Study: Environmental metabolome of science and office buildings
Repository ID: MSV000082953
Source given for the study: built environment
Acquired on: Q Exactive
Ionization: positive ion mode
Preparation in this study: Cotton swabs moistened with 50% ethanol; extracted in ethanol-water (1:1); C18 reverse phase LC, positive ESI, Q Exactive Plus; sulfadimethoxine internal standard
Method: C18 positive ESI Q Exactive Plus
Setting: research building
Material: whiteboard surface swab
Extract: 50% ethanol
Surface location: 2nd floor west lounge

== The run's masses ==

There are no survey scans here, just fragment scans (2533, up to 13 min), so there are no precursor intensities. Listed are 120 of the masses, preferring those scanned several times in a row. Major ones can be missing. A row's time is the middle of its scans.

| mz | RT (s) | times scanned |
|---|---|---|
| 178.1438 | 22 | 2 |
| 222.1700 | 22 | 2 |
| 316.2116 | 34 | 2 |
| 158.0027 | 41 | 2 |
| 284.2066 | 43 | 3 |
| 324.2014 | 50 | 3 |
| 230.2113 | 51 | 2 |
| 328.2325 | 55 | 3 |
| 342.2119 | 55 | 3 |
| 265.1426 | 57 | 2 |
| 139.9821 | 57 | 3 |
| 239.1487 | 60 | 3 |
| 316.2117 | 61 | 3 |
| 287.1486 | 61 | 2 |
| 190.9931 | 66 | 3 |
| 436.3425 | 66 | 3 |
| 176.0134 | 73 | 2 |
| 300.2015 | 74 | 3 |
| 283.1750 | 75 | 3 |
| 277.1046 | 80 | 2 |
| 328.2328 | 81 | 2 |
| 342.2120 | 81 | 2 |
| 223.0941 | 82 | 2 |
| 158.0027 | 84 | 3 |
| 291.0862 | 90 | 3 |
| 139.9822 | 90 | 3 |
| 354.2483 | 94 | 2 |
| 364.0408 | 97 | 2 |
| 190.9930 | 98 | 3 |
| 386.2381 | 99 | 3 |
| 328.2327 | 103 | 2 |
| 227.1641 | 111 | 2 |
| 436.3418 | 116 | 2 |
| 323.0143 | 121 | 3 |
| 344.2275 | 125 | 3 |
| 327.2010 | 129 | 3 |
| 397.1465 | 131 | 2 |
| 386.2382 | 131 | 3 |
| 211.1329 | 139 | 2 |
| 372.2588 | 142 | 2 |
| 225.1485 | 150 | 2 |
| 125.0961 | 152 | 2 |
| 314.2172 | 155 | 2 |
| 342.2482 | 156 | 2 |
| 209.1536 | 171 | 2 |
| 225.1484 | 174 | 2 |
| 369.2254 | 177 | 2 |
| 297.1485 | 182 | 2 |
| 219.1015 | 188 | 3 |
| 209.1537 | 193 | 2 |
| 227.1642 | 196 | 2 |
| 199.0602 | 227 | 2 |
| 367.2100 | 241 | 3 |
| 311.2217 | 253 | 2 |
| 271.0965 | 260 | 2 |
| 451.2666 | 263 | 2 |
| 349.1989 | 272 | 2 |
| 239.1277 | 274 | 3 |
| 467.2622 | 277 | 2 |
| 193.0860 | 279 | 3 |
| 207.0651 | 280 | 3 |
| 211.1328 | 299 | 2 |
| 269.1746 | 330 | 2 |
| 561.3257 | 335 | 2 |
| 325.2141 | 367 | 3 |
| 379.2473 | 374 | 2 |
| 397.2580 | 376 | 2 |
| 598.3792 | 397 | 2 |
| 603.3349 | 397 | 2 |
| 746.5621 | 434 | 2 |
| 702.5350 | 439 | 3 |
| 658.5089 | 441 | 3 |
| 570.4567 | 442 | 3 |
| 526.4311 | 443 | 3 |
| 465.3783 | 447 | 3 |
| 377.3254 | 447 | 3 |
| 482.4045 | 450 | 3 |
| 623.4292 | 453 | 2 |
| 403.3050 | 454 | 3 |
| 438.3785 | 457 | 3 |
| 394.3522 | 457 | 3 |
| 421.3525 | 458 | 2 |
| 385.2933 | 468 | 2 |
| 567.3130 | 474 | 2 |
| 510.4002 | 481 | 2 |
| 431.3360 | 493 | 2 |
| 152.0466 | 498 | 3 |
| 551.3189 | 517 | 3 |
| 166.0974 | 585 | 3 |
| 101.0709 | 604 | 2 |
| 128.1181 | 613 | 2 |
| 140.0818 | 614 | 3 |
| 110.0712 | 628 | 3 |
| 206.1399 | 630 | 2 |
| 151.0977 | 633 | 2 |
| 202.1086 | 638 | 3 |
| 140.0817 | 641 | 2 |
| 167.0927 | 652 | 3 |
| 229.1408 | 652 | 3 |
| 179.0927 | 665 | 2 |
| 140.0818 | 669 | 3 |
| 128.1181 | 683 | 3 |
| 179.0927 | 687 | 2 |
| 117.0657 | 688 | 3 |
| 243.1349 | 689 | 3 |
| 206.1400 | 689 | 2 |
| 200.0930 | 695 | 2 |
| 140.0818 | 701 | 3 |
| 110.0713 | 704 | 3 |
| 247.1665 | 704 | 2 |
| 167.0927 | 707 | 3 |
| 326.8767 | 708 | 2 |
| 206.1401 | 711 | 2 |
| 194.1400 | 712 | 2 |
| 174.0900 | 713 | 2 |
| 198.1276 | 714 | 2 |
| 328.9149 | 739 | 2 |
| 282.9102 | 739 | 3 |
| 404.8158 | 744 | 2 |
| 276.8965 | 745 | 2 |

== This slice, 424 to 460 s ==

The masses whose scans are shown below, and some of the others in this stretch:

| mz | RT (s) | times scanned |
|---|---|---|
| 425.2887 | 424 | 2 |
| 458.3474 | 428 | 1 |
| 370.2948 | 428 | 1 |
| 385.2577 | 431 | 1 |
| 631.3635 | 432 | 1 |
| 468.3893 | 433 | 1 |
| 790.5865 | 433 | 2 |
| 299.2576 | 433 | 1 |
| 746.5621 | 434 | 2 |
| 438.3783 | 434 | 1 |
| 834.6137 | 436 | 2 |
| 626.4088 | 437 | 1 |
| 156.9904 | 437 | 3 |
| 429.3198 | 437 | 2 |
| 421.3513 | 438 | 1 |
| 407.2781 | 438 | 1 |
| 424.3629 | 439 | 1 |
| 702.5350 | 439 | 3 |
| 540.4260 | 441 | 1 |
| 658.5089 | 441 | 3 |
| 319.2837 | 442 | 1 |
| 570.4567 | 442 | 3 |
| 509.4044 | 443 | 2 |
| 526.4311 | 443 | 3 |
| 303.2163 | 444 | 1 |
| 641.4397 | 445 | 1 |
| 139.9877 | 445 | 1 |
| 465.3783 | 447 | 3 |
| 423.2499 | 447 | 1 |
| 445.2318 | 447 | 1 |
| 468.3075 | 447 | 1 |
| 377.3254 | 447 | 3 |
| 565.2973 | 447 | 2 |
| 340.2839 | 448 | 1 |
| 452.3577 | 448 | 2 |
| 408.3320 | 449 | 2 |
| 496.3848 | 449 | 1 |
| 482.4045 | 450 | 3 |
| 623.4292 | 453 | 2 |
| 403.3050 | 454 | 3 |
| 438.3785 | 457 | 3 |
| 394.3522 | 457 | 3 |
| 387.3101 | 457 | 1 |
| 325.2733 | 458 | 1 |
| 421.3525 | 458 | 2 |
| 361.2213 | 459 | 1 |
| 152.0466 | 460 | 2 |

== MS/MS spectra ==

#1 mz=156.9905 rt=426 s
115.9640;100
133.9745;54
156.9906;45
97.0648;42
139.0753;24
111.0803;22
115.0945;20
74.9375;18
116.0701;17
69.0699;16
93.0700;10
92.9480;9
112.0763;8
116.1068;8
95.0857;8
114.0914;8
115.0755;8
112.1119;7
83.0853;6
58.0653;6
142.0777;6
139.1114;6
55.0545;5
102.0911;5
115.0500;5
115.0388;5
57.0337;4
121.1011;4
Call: Reads as inorganic or metal-containing ion. This scan alone may not settle the call.

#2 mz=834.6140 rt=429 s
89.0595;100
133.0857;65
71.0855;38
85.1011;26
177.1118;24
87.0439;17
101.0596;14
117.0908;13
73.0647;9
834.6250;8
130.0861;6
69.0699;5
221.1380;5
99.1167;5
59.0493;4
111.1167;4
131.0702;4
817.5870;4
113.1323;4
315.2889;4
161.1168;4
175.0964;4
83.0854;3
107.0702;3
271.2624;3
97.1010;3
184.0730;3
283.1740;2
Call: [M+NH4]+ of C41H84O15; a weak lead is CCCCCCCCCCCCCOCCOCCOCCOCCOCCOCCOCCOCCOCCOCCOCCOCCOCCOCCO or something close to it. Class: Organooxygen compounds.
Fragment ions: m/z 817.5870 C41H85O15+ (NH3 lost); m/z 315.2889 C19H39O3+; m/z 221.1380 C10H21O5+; m/z 177.1118 C8H17O4+; m/z 133.0857 C6H13O3+; m/z 131.0702 C6H11O3+; m/z 117.0908 C6H13O2+; m/z 113.1323 C8H17+; m/z 111.1167 C8H15+; m/z 101.0596 C5H9O2+; m/z 99.1167 C7H15+; m/z 89.0595 C4H9O2+; m/z 87.0439 C4H7O2+; m/z 85.1011 C6H13+; m/z 73.0647 C4H9O+; m/z 71.0855 C5H11+; m/z 69.0699 C5H9+; m/z 59.0493 C3H7O+
Chance of each structure for C41H84O15 [M+NH4]+: 0.37 CCCCCCCCCCCCCOCCOCCOCCOCCOCCOCCOCCOCCOCCOCCOCCOCCOCCOCCO; 0.05 CC(C)CCCCCCCCCCOCCOCCOCCOCCOCCOCCOCCOCCOCCOCCOCCOCCOCCOCCO; 0.58 something else

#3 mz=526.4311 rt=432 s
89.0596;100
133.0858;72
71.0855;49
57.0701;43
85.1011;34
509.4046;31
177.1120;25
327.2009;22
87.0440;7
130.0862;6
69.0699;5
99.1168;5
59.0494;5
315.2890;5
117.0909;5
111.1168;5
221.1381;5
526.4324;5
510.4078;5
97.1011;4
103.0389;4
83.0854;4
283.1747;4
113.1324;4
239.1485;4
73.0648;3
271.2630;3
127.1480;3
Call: [M+NH4]+ of C27H56O8; a weak lead is CCCCCCCCCCCCCOCCOCCOCCOCCOCCOCCOCCO or something close to it. Class: Organooxygen compounds.
Fragment ions: m/z 526.4324 C27H60NO8+ (precursor); m/z 509.4046 C27H57O8+ (NH3 lost); m/z 327.2009 C14H31O8+ (C13H29N lost); m/z 117.0909 C6H13O2+; m/z 111.1168 C8H15+; m/z 103.0389 C4H7O3+; m/z 99.1168 C7H15+; m/z 97.1011 C7H13+; m/z 87.0440 C4H7O2+; m/z 85.1011 C6H13+; m/z 71.0855 C5H11+; m/z 69.0699 C5H9+; m/z 59.0494 C3H7O+; m/z 57.0701 C4H9+

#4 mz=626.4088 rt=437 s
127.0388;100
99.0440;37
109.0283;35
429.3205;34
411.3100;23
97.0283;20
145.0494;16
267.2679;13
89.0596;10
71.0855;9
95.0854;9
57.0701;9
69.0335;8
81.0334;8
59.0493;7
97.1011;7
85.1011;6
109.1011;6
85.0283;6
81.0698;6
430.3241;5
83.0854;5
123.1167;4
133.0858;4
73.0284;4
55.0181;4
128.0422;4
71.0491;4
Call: [M+NH4]+ of C30H56O12; a weak lead is CCCCCCCCCCCCCCCCCC(=O)OCC1OC(OC2OC(CO)C(O)C(O)C2O)C(O)C(O)C1O or something close to it.
Fragment ions: m/z 429.3205 C24H45O6+ (C6H15NO6 lost); m/z 267.2679 C18H35O+; m/z 145.0494 C6H9O4+; m/z 133.0858 C6H13O3+; m/z 127.0388 C6H7O3+; m/z 123.1167 C9H15+; m/z 109.1011 C8H13+; m/z 109.0283 C6H5O2+; m/z 99.0440 C5H7O2+; m/z 97.1011 C7H13+; m/z 97.0283 C5H5O2+; m/z 95.0854 C7H11+; m/z 89.0596 C4H9O2+; m/z 85.1011 C6H13+; m/z 85.0283 C4H5O2+; m/z 83.0854 C6H11+; m/z 81.0698 C6H9+; m/z 81.0334 C5H5O+; m/z 71.0855 C5H11+; m/z 69.0335 C4H5O+; m/z 59.0493 C3H7O+; m/z 57.0701 C4H9+

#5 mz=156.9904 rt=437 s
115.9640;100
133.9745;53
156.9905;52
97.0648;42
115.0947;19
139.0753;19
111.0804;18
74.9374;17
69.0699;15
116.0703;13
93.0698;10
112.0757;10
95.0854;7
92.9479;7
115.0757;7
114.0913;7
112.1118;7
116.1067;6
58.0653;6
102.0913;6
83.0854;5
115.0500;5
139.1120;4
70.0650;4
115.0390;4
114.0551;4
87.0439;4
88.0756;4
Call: Reads as inorganic or metal-containing ion. This scan alone may not settle the call.

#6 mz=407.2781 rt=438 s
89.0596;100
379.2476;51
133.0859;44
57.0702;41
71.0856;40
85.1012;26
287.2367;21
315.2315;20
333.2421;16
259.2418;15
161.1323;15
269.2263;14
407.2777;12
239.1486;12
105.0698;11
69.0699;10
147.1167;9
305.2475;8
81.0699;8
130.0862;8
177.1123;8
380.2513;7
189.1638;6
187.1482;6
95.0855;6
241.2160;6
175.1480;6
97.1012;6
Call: Ion formula probably C24H39O5+.
Fragment ions: m/z 407.2777 C24H39O5+ (precursor); m/z 379.2476 C22H35O5+ (C2H4 lost); m/z 333.2421 C21H33O3+ (C3H6O2 lost); m/z 315.2315 C21H31O2+ (C3H8O3 lost); m/z 305.2475 C20H33O2+ (C4H6O3 lost); m/z 287.2367 C20H31O+ (C4H8O4 lost); m/z 269.2263 C20H29+ (C4H10O5 lost); m/z 259.2418 C19H31+ (C5H8O5 lost); m/z 241.2160 C15H29O2+ (C9H10O3 lost); m/z 189.1638 C14H21+; m/z 187.1482 C14H19+; m/z 175.1480 C13H19+; m/z 161.1323 C12H17+; m/z 147.1167 C11H15+; m/z 105.0698 C8H9+; m/z 97.1012 C7H13+; m/z 95.0855 C7H11+; m/z 85.1012 C6H13+; m/z 81.0699 C6H9+; m/z 71.0856 C5H11+; m/z 69.0699 C5H9+; m/z 57.0702 C4H9+

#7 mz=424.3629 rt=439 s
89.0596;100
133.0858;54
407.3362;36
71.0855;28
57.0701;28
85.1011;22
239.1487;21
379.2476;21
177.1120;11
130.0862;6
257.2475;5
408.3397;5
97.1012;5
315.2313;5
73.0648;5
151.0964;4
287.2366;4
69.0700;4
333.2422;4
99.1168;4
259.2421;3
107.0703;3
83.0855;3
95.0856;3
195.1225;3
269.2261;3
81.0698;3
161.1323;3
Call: Likely Laureth-5, CCCCCCCCCCCCOCCOCCOCCOCCOCCO or a close isomer (C22H46O6, [M+NH4]+). Class: Organooxygen compounds.
Fragment ions: m/z 407.3362 C22H47O6+ (NH3 lost); m/z 239.1487 C10H23O6+ (C12H27N lost); m/z 151.0964 C6H15O4+; m/z 97.1012 C7H13+; m/z 85.1011 C6H13+; m/z 73.0648 C4H9O+; m/z 71.0855 C5H11+; m/z 69.0700 C5H9+; m/z 57.0701 C4H9+

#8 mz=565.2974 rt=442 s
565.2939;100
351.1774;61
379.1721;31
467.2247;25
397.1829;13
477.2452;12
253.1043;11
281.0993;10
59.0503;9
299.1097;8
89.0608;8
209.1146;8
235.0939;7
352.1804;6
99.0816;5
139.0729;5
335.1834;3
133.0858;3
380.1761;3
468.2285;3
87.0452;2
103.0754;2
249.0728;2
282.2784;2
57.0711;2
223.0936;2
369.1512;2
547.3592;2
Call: By mass alone: 133.0858 C6H13O3+. Candidate ion formulas, none certain: C28H46NaO10+, score 0.16.

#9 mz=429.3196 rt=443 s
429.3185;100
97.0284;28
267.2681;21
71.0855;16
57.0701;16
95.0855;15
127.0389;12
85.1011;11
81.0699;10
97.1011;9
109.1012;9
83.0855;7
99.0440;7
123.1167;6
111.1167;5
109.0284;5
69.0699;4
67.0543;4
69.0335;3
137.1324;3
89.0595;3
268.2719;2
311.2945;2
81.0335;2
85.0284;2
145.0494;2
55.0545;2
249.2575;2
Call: Elutes with scan 7, and the two masses fit one molecule, C22H46O6, as [M+NH4]+ there and [M+Na]+ here. From this scan alone: Ion formula C24H45O6+; adduct and structure open.
Fragment ions: m/z 429.3185 C24H45O6+ (precursor); m/z 311.2945 C20H39O2+ (C4H6O4 lost); m/z 267.2681 C18H35O+ (C6H10O5 lost); m/z 249.2575 C18H33+ (C6H12O6 lost); m/z 145.0494 C6H9O4+; m/z 137.1324 C10H17+; m/z 127.0389 C6H7O3+; m/z 123.1167 C9H15+; m/z 111.1167 C8H15+; m/z 109.1012 C8H13+; m/z 109.0284 C6H5O2+; m/z 99.0440 C5H7O2+; m/z 97.1011 C7H13+; m/z 97.0284 C5H5O2+; m/z 95.0855 C7H11+; m/z 85.1011 C6H13+; m/z 85.0284 C4H5O2+; m/z 83.0855 C6H11+; m/z 81.0699 C6H9+; m/z 81.0335 C5H5O+; m/z 71.0855 C5H11+; m/z 69.0699 C5H9+; m/z 69.0335 C4H5O+; m/z 67.0543 C5H7+; m/z 57.0701 C4H9+; m/z 55.0545 C4H7+

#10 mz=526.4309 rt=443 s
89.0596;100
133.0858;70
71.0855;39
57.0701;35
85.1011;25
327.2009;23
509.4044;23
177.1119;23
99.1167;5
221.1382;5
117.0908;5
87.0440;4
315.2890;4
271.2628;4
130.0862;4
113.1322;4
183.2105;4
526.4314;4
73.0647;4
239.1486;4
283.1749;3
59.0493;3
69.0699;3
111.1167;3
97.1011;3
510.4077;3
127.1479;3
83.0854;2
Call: [M+NH4]+ of C27H56O8; a weak lead is CCCCCCCCCCCCCOCCOCCOCCOCCOCCOCCOCCO or something close to it. Class: Organooxygen compounds.
Fragment ions: m/z 526.4314 C27H60NO8+ (precursor); m/z 509.4044 C27H57O8+ (NH3 lost); m/z 327.2009 C14H31O8+ (C13H29N lost); m/z 271.2628 C17H35O2+; m/z 117.0908 C6H13O2+; m/z 99.1167 C7H15+; m/z 87.0440 C4H7O2+; m/z 85.1011 C6H13+; m/z 71.0855 C5H11+; m/z 57.0701 C4H9+

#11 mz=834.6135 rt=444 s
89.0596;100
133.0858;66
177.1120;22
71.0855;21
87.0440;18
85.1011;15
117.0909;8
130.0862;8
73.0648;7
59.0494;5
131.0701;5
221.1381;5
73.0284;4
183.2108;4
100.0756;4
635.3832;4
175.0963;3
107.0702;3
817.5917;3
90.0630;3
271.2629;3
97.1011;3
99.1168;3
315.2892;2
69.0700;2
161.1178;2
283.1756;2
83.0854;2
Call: [M+NH4]+ of C41H84O15; a weak lead is CCCCCCCCCCCCCOCCOCCOCCOCCOCCOCCOCCOCCOCCOCCOCCOCCOCCOCCO or something close to it. Class: Organooxygen compounds.
Fragment ions: m/z 221.1381 C10H21O5+; m/z 177.1120 C8H17O4+; m/z 133.0858 C6H13O3+; m/z 131.0701 C6H11O3+; m/z 117.0909 C6H13O2+; m/z 89.0596 C4H9O2+; m/z 87.0440 C4H7O2+; m/z 85.1011 C6H13+; m/z 73.0648 C4H9O+; m/z 73.0284 C3H5O2+; m/z 71.0855 C5H11+; m/z 59.0494 C3H7O+
Chance of each structure for C41H84O15 [M+NH4]+: 0.37 CCCCCCCCCCCCCOCCOCCOCCOCCOCCOCCOCCOCCOCCOCCOCCOCCOCCOCCO; 0.05 CC(C)CCCCCCCCCCOCCOCCOCCOCCOCCOCCOCCOCCOCCOCCOCCOCCOCCOCCO; 0.58 something else

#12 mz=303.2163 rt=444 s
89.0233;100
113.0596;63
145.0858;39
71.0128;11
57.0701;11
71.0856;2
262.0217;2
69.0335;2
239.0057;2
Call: [M+H]+ of C16H30O5; best candidate, uncertain: dibutyl 2-butoxybutanedioate, CCCCOC(=O)CC(OCCCC)C(=O)OCCCC.
Fragment ions: m/z 145.0858 C7H13O3+ (C9H18O2 lost); m/z 113.0596 C6H9O2+ (C10H22O3 lost); m/z 89.0233 C3H5O3+; m/z 71.0128 C3H3O2+; m/z 57.0701 C4H9+
Chance of each structure for C16H30O5 [M+H]+: 0.57 dibutyl 2-butoxybutanedioate, CCCCOC(=O)CC(OCCCC)C(=O)OCCCC; 0.09 bis(2-methylpropyl) 2-(2-methylpropoxy)butanedioate, CC(C)COC(=O)CC(OCC(C)C)C(=O)OCC(C)C; 0.34 something else

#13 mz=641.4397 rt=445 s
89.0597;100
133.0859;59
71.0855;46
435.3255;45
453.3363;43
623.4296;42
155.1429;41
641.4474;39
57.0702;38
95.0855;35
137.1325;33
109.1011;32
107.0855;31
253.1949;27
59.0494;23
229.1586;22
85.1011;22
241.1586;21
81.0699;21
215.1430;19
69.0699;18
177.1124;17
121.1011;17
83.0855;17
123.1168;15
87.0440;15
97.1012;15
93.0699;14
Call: Ion formula probably C39H61O7+. This scan alone may not settle the call.
Fragment ions: m/z 641.4474 C39H61O7+ (precursor); m/z 623.4296 C39H59O6+ (H2O lost); m/z 453.3363 C30H45O3+ (C9H16O4 lost); m/z 435.3255 C30H43O2+; m/z 253.1949 C19H25+; m/z 241.1586 C17H21O+; m/z 229.1586 C16H21O+; m/z 215.1430 C15H19O+; m/z 155.1429 C10H19O+; m/z 137.1325 C10H17+; m/z 123.1168 C9H15+; m/z 121.1011 C9H13+; m/z 109.1011 C8H13+; m/z 107.0855 C8H11+; m/z 97.1012 C7H13+; m/z 95.0855 C7H11+; m/z 93.0699 C7H9+; m/z 87.0440 C4H7O2+; m/z 85.1011 C6H13+; m/z 83.0855 C6H11+; m/z 81.0699 C6H9+; m/z 71.0855 C5H11+; m/z 69.0699 C5H9+; m/z 59.0494 C3H7O+; m/z 57.0702 C4H9+

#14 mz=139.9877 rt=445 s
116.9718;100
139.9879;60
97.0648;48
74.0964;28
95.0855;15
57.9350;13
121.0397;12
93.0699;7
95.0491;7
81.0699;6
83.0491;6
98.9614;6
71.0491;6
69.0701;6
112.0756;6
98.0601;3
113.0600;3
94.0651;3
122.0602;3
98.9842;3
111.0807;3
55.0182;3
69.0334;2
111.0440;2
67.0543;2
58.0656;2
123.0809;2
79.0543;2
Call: Reads as inorganic or metal-containing ion. This scan alone may not settle the call.

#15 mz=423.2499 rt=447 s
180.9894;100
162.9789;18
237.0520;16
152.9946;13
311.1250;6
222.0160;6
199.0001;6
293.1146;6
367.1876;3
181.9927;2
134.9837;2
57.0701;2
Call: Likely dibutyl 2-dibutoxyphosphorylbutanedioate, CCCCOC(=O)CC(C(=O)OCCCC)P(=O)(OCCCC)OCCCC (C20H39O7P, [M+H]+).
Fragment ions: m/z 311.1250 C12H24O7P+ (C8H16 lost); m/z 293.1146 C12H22O6P+ (C8H18O lost); m/z 237.0520 C8H14O6P+ (C12H26O lost); m/z 199.0001 C4H8O7P+; m/z 180.9894 C4H6O6P+; m/z 162.9789 C4H4O5P+; m/z 152.9946 C3H6O5P+
Chance of each structure for C20H39O7P [M+H]+: 0.75 dibutyl 2-dibutoxyphosphorylbutanedioate, CCCCOC(=O)CC(C(=O)OCCCC)P(=O)(OCCCC)OCCCC; 0.25 something else

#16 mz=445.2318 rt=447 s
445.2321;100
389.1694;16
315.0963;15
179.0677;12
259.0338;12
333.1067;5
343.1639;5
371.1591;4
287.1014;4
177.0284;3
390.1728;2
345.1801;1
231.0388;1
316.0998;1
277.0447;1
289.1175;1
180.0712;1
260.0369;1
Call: Comes out with scan 15, and together they fit one molecule, C20H39O7P, as [M+H]+ there and [M+Na]+ here. [M+Na]+ of C20H39O7P; best candidate, uncertain: dibutyl 2-dibutoxyphosphorylbutanedioate, CCCCOC(=O)CC(C(=O)OCCCC)P(=O)(OCCCC)OCCCC. Class: Organic phosphonic acids and derivatives.
Fragment ions: m/z 445.2321 C20H39NaO7P+ (precursor); m/z 389.1694 C16H31NaO7P+ (C4H8 lost); m/z 371.1591 C16H29NaO6P+ (C4H10O lost); m/z 345.1801 C15H31NaO5P+ (C5H8O2 lost); m/z 343.1639 C15H29NaO5P+ (C5H10O2 lost); m/z 333.1067 C12H23NaO7P+ (C8H16 lost); m/z 315.0963 C12H21NaO6P+ (C8H18O lost); m/z 289.1175 C11H23NaO5P+ (C9H16O2 lost); m/z 287.1014 C11H21NaO5P+ (C9H18O2 lost); m/z 277.0447 C8H15NaO7P+ (C12H24 lost); m/z 259.0338 C8H13NaO6P+ (C12H26O lost); m/z 231.0388 C7H13NaO5P+; m/z 179.0677 C8H12NaO3+; m/z 177.0284 C4H11NaO4P+
Chance of each structure for C20H39O7P [M+Na]+: 0.54 dibutyl 2-dibutoxyphosphorylbutanedioate, CCCCOC(=O)CC(C(=O)OCCCC)P(=O)(OCCCC)OCCCC; 0.06 CC(C)COC(=O)CC(C(=O)OCC(C)C)P(=O)(OCC(C)C)OCC(C)C (in silico); 0.40 something else

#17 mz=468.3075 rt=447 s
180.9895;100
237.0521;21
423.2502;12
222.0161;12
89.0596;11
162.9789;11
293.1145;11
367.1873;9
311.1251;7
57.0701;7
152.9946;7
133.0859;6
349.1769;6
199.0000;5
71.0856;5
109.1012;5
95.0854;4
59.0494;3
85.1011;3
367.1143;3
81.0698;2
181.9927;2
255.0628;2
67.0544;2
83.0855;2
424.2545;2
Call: Likely formula C22H43O7P ([M+NH4]+, ion C22H47NO7P+).
Fragment ions: m/z 423.2502 C20H40O7P+ (C2H7N lost); m/z 367.1873 C16H32O7P+ (C6H15N lost); m/z 311.1251 C12H24O7P+ (C10H23N lost); m/z 237.0521 C8H14O6P+; m/z 199.0000 C4H8O7P+; m/z 180.9895 C4H6O6P+; m/z 162.9789 C4H4O5P+; m/z 152.9946 C3H6O5P+; m/z 133.0859 C6H13O3+; m/z 109.1012 C8H13+; m/z 95.0854 C7H11+; m/z 89.0596 C4H9O2+; m/z 71.0856 C5H11+; m/z 57.0701 C4H9+

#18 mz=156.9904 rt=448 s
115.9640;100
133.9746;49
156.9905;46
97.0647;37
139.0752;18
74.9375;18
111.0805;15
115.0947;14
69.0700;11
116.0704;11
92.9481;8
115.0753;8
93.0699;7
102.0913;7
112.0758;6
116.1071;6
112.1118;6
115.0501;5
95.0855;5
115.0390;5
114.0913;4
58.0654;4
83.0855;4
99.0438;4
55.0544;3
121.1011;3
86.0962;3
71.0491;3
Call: Reads as inorganic or metal-containing ion. This scan alone may not settle the call.

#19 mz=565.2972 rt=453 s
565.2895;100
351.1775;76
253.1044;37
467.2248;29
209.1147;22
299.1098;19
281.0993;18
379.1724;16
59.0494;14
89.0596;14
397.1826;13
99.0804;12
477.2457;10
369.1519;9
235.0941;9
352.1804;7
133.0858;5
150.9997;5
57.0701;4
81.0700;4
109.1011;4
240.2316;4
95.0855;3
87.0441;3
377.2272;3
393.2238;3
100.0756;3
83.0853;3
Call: By mass alone: 133.0858 C6H13O3+, 109.1011 C8H13+, 99.0804 C6H11O+, 89.0596 C4H9O2+, 81.0700 C6H9+, 59.0494 C3H7O+, 57.0701 C4H9+. Candidate ion formulas, none certain: C28H46NaO10+, score 0.23.

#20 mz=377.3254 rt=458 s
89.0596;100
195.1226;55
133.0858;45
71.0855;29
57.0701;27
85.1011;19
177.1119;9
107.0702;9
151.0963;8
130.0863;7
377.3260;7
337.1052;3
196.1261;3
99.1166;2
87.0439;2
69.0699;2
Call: [M+H]+ of C21H44O5; a weak lead is 2-[2-[2-(2-tridecoxyethoxy)ethoxy]ethoxy]ethanol, CCCCCCCCCCCCCOCCOCCOCCOCCO or something close to it. Class: Organooxygen compounds.
Fragment ions: m/z 377.3260 C21H45O5+ (precursor); m/z 195.1226 C8H19O5+ (C13H26 lost); m/z 151.0963 C6H15O4+; m/z 107.0702 C4H11O3+; m/z 85.1011 C6H13+; m/z 71.0855 C5H11+; m/z 57.0701 C4H9+

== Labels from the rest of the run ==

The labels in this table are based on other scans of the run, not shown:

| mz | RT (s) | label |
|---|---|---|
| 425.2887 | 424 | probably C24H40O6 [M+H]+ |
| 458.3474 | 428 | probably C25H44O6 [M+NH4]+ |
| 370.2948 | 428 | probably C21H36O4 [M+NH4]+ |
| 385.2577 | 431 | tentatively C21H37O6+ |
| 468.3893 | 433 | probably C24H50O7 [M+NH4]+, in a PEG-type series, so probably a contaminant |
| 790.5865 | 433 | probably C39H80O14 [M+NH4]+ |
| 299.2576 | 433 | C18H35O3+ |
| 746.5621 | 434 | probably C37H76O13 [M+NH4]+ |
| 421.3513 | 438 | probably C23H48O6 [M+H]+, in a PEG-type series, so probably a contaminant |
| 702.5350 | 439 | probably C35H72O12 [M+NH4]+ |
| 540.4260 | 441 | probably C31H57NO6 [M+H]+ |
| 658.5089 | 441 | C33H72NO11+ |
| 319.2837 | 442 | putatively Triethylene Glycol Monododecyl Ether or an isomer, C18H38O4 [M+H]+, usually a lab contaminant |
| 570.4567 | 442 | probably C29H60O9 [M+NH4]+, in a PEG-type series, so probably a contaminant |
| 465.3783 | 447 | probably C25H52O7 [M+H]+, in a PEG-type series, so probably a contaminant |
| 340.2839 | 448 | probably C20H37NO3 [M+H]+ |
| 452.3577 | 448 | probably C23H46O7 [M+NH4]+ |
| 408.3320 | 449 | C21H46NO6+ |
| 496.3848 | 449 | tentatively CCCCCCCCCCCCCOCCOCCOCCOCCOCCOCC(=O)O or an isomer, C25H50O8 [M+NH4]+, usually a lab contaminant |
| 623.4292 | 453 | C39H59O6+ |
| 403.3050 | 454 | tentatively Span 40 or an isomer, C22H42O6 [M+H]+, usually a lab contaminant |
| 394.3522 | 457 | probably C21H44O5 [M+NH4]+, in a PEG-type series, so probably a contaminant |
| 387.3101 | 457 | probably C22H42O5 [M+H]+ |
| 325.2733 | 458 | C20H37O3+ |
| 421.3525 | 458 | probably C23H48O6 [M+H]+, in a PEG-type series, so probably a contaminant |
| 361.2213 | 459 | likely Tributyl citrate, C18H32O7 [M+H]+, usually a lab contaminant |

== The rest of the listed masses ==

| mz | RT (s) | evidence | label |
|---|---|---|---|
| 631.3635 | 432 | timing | probably [M+Na]+ of the molecule that gives 626.4088 (C30H56O12) |
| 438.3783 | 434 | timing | probably [M+NH4]+ of the molecule that gives 421.3513 (C23H48O6), in a PEG-type series, so probably a contaminant |
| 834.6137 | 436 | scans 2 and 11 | tentatively CCCCCCCCCCCCCOCCOCCOCCOCCOCCOCCOCCOCCOCCOCCOCCOCCOCCOCCO or an isomer, C41H84O15 [M+NH4]+, usually a lab contaminant |
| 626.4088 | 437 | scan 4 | tentatively CCCCCCCCCCCCCCCCCC(=O)OCC1OC(OC2OC(CO)C(O)C(O)C2O)C(O)C(O)C1O or an isomer, C30H56O12 [M+NH4]+ |
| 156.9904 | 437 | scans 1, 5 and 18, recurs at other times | probably an inorganic or metal-containing ion (perhaps background, or a peak's tail) |
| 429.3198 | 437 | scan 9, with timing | C24H45O6+, though it may just be [M+Na]+ of the molecule that gives 424.3629 (likely Laureth-5 or an isomer), usually a lab contaminant |
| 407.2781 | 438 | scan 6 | tentatively C24H39O5+ |
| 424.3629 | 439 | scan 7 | likely Laureth-5 or an isomer, C22H46O6 [M+NH4]+, usually a lab contaminant |
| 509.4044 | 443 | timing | probably [M+H]+ of the molecule that gives 526.4311 (tentatively CCCCCCCCCCCCCOCCOCCOCCOCCOCCOCCOCCO or an isomer), usually a lab contaminant |
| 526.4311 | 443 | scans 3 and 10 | tentatively CCCCCCCCCCCCCOCCOCCOCCOCCOCCOCCOCCO or an isomer, C27H56O8 [M+NH4]+, usually a lab contaminant |
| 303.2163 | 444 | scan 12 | tentatively dibutyl 2-butoxybutanedioate, C16H30O5 [M+H]+, usually a lab contaminant |
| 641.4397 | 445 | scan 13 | tentatively C39H61O7+ |
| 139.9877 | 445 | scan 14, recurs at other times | probably an inorganic or metal-containing ion (perhaps background, or a peak's tail) |
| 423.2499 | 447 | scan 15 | likely dibutyl 2-dibutoxyphosphorylbutanedioate, C20H39O7P [M+H]+, usually a lab contaminant |
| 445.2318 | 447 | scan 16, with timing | probably [M+Na]+ of the molecule that gives 423.2499 (likely dibutyl 2-dibutoxyphosphorylbutanedioate), usually a lab contaminant |
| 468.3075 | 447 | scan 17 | probably C22H43O7P [M+NH4]+ |
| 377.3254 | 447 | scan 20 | tentatively 2-[2-[2-(2-tridecoxyethoxy)ethoxy]ethoxy]ethanol or an isomer, C21H44O5 [M+H]+, usually a lab contaminant |
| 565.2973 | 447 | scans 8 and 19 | unknown |
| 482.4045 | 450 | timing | probably [M+NH4]+ of the molecule that gives 465.3783 (C25H52O7), in a PEG-type series, so probably a contaminant |
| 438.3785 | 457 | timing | probably [M+NH4]+ of the molecule that gives 421.3525 (C23H48O6), in a PEG-type series, so probably a contaminant |
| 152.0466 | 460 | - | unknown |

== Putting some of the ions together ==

- At 437 s, 2 masses probably come from one molecule, tentatively CCCCCCCCCCCCCCCCCC(=O)OCC1OC(OC2OC(CO)C(O)C(O)C2O)C(O)C(O)C1O or an isomer (C30H56O12): 626.4088 [M+NH4]+ and 631.3635 [M+Na]+.
- At 438 s, 2 masses probably come from one molecule, C23H48O6, in a PEG-type series, so probably a contaminant: 421.3513 [M+H]+ and 438.3783 [M+NH4]+.
- At 443 s, 2 masses probably come from one molecule, tentatively CCCCCCCCCCCCCOCCOCCOCCOCCOCCOCCOCCO or an isomer (C27H56O8), usually a lab contaminant: 526.4311 [M+NH4]+ and 509.4044 [M+H]+.
- At 447 s, 2 masses probably come from one molecule, C25H52O7, in a PEG-type series, so probably a contaminant: 465.3783 [M+H]+ and 482.4045 [M+NH4]+.
- At 447 s, 2 masses probably come from one molecule, likely dibutyl 2-dibutoxyphosphorylbutanedioate (C20H39O7P), usually a lab contaminant: 423.2499 [M+H]+ and 445.2318 [M+Na]+.
- At 458 s, 2 masses probably come from one molecule, C23H48O6, in a PEG-type series, so probably a contaminant: 421.3525 [M+H]+ and 438.3785 [M+NH4]+.